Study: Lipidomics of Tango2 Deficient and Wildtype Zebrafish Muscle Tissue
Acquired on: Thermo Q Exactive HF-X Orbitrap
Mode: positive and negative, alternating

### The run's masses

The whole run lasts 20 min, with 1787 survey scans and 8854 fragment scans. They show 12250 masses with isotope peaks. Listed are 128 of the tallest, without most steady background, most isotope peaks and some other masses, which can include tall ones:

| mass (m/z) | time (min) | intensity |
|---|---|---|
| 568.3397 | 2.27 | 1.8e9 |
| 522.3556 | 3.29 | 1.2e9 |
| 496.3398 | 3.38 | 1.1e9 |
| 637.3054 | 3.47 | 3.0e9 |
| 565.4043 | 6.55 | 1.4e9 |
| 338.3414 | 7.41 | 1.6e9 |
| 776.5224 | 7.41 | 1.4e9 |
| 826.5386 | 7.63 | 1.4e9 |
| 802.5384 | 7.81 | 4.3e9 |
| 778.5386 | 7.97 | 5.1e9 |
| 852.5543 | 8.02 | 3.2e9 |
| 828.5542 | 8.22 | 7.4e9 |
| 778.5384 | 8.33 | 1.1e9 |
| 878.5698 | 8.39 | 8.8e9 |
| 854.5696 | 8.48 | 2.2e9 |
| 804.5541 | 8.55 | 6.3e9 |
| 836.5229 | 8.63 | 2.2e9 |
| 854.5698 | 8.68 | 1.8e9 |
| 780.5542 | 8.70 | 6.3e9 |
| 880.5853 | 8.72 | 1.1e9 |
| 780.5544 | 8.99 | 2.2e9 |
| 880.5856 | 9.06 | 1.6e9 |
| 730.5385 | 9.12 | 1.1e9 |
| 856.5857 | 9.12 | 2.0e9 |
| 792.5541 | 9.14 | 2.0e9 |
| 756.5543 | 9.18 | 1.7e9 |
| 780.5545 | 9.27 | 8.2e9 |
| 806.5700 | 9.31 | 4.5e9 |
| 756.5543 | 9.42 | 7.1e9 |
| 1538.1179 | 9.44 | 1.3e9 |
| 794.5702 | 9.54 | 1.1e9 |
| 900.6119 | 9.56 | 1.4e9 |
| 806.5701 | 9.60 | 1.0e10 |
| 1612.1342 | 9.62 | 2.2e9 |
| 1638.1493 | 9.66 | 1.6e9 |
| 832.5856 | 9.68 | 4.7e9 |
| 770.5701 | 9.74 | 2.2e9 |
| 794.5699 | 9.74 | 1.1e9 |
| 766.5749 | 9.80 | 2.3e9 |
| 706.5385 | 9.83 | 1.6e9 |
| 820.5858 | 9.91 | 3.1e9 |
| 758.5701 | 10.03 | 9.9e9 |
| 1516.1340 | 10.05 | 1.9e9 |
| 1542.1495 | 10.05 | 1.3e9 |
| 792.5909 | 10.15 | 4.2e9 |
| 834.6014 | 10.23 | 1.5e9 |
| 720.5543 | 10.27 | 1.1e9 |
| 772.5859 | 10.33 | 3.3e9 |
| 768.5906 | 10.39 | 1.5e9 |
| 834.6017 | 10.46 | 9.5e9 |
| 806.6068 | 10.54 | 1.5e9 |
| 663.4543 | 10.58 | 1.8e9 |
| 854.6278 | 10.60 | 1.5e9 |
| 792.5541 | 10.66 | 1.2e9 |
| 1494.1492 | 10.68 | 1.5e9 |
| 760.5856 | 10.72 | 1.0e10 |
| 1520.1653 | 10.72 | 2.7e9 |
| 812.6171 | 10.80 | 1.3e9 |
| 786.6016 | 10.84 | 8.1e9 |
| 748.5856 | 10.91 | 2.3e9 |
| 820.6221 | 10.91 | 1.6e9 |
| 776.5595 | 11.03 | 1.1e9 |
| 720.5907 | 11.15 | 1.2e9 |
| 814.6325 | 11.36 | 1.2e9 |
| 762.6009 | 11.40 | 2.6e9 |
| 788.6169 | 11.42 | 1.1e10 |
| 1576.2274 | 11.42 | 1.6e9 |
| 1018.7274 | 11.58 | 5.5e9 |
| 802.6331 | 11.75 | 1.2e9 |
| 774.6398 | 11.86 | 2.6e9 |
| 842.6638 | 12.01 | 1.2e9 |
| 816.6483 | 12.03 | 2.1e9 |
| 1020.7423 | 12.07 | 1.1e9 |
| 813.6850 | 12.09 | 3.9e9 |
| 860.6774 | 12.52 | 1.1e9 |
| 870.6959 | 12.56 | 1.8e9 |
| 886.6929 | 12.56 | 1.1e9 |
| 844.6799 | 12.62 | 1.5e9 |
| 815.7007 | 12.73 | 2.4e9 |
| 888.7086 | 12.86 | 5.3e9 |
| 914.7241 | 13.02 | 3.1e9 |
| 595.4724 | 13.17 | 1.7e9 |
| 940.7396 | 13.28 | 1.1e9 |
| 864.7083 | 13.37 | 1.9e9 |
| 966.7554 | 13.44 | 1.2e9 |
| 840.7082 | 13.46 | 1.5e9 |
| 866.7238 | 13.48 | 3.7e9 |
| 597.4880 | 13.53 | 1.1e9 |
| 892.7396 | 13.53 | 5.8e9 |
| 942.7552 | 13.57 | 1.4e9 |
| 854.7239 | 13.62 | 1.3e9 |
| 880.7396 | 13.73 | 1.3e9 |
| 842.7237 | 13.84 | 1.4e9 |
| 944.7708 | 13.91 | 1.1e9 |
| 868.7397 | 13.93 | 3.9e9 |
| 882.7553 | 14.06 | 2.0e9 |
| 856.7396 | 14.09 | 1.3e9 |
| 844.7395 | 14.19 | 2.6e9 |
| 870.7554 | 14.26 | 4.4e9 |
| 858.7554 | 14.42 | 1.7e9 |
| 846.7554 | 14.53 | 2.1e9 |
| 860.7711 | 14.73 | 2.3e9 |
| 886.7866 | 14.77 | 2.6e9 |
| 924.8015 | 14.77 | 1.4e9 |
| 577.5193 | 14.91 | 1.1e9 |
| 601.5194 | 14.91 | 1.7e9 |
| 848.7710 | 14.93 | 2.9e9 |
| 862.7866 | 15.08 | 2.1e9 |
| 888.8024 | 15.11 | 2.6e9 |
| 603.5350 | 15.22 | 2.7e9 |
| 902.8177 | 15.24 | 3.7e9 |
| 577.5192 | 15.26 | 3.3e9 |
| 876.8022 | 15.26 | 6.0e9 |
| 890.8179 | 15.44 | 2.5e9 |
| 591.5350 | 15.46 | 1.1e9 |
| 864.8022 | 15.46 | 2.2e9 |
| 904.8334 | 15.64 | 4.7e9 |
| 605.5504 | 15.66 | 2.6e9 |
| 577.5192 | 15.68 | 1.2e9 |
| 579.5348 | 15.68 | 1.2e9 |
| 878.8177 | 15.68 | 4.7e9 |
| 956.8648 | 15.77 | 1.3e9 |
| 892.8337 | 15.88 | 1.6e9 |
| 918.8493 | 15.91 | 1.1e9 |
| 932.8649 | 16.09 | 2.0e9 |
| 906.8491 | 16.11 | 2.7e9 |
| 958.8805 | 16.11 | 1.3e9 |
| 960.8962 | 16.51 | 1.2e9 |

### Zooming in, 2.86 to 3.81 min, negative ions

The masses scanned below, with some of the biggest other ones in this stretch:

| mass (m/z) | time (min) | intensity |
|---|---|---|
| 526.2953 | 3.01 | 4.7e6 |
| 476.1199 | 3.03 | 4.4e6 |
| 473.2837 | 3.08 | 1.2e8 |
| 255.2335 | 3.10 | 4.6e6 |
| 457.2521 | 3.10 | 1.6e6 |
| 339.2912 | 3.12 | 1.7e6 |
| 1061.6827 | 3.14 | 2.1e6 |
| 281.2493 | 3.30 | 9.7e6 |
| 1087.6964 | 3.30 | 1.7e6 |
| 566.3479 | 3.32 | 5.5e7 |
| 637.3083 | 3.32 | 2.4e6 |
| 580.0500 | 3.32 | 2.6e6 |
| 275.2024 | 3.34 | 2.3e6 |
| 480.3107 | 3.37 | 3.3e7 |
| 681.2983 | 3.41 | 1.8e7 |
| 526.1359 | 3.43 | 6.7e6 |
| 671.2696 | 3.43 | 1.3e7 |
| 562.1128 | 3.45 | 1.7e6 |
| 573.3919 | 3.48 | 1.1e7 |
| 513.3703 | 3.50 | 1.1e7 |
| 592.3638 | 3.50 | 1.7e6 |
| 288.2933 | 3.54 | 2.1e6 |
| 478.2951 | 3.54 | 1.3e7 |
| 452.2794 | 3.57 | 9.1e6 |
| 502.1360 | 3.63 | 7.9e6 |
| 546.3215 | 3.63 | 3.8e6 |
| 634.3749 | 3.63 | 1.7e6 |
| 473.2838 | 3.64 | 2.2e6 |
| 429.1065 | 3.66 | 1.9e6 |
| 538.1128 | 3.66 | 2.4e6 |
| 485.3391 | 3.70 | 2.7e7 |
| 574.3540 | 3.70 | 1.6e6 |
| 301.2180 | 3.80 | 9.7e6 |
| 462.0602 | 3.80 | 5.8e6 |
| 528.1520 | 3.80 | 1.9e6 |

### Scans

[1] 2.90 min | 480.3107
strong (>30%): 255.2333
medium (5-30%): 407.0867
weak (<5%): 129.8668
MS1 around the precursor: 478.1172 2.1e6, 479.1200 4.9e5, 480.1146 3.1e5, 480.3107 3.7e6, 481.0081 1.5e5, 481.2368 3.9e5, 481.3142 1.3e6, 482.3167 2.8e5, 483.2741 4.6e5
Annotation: C23H47NO7P-; most likely C23H48NO7P as [M-H]-. No structure assigned. Confidence 0.97.
Assigned peaks: 255.2333 C16H31O2-

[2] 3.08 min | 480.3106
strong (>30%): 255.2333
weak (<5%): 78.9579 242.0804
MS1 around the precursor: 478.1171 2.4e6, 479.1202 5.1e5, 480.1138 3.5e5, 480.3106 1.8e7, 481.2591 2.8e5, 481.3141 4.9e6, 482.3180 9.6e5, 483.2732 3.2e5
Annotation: C23H47NO7P-; most likely C23H48NO7P as [M-H]-. No structure assigned. Confidence 0.98. Class: Glycerophospholipids.
Assigned peaks: 255.2333 C16H31O2-

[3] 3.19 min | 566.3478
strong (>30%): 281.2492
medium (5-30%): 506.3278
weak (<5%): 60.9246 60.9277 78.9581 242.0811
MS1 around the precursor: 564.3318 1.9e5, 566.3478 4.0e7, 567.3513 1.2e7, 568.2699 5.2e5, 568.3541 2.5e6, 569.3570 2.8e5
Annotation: [M+HCOO]- of LPC 18:1, C26H52NO7P (rule-based lipid annotation).
Assigned peaks: 506.3278 C25H49NO7P- loss of C2H4O2 | 281.2492 C18H33O2-

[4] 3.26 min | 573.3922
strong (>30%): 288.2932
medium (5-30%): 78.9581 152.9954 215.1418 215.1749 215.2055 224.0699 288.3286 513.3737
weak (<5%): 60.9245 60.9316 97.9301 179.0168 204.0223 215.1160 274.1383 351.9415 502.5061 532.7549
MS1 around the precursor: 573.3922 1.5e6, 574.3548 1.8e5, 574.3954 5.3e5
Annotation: Losses from the precursor: C2H4O2 to 513.3737. Formula candidates: C33H53N2O6-, score 0.22. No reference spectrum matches.

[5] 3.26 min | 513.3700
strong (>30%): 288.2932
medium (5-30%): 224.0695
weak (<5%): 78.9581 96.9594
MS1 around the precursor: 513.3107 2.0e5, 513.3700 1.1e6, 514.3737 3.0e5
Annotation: Formula candidates: C23H53N4O6S-, score 0.35. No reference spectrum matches.

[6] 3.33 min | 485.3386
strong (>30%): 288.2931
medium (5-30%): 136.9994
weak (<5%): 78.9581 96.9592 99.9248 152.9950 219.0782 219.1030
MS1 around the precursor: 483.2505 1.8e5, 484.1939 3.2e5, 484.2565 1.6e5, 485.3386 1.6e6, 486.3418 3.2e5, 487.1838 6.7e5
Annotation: Formula candidates: C29H45N2O4-, score 0.60. If right, neutral C29H46N2O4, [M-H]-. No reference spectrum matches.

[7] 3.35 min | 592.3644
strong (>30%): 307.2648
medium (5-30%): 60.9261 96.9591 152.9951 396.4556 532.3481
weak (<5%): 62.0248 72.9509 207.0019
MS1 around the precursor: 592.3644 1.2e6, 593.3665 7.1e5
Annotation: A weak lead: LPC 20:2, C28H54NO7P, [M+HCOO]-. A better scan would help confirm this. Confidence 0.67.
Assigned peaks: 307.2648 C20H35O2- | 62.0248 CH4NO2-

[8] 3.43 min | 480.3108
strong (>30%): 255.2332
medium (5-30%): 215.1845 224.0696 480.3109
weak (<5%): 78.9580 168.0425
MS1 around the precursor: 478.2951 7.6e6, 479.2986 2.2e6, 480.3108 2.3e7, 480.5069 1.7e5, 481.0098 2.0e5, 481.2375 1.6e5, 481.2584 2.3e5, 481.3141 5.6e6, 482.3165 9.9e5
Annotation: C23H47NO7P-; most likely C23H48NO7P as [M-H]-. No structure assigned. Confidence 0.99. Class: Glycerophospholipids.
Assigned peaks: 480.3109 C23H47NO7P- precursor | 255.2332 C16H31O2- | 224.0696 C7H15NO5P-

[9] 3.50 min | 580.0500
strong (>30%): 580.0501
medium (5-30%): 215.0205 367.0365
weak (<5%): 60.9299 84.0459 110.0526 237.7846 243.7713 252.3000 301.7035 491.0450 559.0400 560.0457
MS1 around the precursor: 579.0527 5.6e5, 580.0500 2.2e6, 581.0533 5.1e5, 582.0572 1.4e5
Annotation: Losses from the precursor: HF to 560.0457. Low-mass fragments fit 84.0459 C4H6NO-. Formula: undetermined. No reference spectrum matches.

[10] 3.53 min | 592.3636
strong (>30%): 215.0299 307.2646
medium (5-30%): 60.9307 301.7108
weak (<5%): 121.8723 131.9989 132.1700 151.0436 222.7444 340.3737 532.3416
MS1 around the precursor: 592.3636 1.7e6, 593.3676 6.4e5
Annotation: [M+HCOO]- of LPC 20:2, C28H54NO7P (rule-based lipid annotation).
Assigned peaks: 307.2646 C20H35O2-

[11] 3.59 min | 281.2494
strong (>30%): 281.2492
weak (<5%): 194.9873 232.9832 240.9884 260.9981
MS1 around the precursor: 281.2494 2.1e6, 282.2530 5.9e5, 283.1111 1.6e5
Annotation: This mass peaks at the same time as that of scan 3, whose fragments include this mass, so it may be a piece formed before the scan. From this scan alone: Ion formula C18H33O2-; adduct and structure open. A better scan would help confirm this.

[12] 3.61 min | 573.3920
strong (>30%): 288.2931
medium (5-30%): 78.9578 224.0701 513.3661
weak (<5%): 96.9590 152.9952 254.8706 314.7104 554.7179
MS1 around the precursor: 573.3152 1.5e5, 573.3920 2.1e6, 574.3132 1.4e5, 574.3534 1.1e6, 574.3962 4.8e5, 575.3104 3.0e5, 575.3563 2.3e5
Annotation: Formula candidates: C33H53N2O6-, score 0.26. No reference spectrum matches.

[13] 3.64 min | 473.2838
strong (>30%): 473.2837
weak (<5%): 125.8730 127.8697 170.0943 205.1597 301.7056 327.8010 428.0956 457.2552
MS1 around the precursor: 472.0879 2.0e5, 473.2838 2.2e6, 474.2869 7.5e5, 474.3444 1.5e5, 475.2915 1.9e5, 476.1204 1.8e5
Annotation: Ion formula C28H42O4P-; adduct and structure open. A better scan would help confirm this.

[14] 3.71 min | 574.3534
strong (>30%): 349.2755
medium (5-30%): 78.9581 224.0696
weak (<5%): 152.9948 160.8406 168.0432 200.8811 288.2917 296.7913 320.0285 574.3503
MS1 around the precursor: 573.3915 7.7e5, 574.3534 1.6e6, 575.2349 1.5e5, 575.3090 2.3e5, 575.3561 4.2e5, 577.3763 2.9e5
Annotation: Formula candidates: C36H48NO5-, score 0.53. If right, neutral C36H49NO5, [M-H]-. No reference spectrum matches.

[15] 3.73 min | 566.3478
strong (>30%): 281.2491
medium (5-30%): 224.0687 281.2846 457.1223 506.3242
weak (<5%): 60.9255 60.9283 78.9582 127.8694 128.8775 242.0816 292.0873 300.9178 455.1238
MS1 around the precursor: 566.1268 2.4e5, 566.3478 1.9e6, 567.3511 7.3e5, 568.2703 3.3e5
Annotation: [M+HCOO]- of LPC 18:1, C26H52NO7P (rule-based lipid annotation). The chain is known only by its carbons and double bonds.
Assigned peaks: 281.2491 C18H33O2-

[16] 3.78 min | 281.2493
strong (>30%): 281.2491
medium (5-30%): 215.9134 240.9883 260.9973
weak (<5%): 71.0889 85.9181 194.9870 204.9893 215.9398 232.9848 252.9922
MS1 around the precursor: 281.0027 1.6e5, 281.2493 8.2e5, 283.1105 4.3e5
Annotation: This mass peaks at the same time as that of scan 3, which has this ion among its fragments, so it may be a piece formed before the scan. Without that clue: Ion formula probably C18H33O2-. Possibly formed in the source.

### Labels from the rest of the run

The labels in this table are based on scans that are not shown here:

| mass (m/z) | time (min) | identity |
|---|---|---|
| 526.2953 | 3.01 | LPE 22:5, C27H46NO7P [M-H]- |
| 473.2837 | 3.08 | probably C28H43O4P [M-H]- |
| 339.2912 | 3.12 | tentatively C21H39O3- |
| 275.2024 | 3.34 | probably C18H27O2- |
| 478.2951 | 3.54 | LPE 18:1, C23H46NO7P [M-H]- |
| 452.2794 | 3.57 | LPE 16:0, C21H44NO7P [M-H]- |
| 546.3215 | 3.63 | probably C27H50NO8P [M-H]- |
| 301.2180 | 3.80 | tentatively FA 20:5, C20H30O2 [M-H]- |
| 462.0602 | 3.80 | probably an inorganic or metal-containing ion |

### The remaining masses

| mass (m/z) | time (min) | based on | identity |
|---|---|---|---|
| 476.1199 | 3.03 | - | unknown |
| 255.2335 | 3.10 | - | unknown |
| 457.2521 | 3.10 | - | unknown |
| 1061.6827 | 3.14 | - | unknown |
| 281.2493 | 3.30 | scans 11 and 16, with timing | C18H33O2-, probably an in-source fragment of the molecule that gives 566.3479 (LPC 18:1) |
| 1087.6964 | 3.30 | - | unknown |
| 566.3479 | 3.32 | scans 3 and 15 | LPC 18:1, C26H52NO7P [M+HCOO]- |
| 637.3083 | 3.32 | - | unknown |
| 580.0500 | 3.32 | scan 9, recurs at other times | unknown (perhaps background, or a peak's tail) |
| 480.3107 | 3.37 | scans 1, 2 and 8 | probably C23H48NO7P [M-H]- |
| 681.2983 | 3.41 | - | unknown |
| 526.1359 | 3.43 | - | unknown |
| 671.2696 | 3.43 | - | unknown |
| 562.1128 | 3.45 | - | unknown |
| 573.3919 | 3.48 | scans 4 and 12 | unknown |
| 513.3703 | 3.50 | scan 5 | unknown |
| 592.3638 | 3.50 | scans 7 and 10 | LPC 20:2, C28H54NO7P [M+HCOO]- |
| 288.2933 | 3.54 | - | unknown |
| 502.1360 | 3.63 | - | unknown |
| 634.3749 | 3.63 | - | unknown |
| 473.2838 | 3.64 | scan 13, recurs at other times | probably C28H42O4P- (perhaps background, or a peak's tail) |
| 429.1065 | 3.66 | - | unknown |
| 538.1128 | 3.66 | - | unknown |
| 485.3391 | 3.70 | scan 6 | unknown |
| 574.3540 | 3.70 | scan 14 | unknown |
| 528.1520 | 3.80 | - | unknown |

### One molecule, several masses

- At 3.32 min, 2 masses probably come from one molecule, LPC 18:1 (C26H52NO7P): 566.3479 [M+HCOO]- and 281.2493 fragment.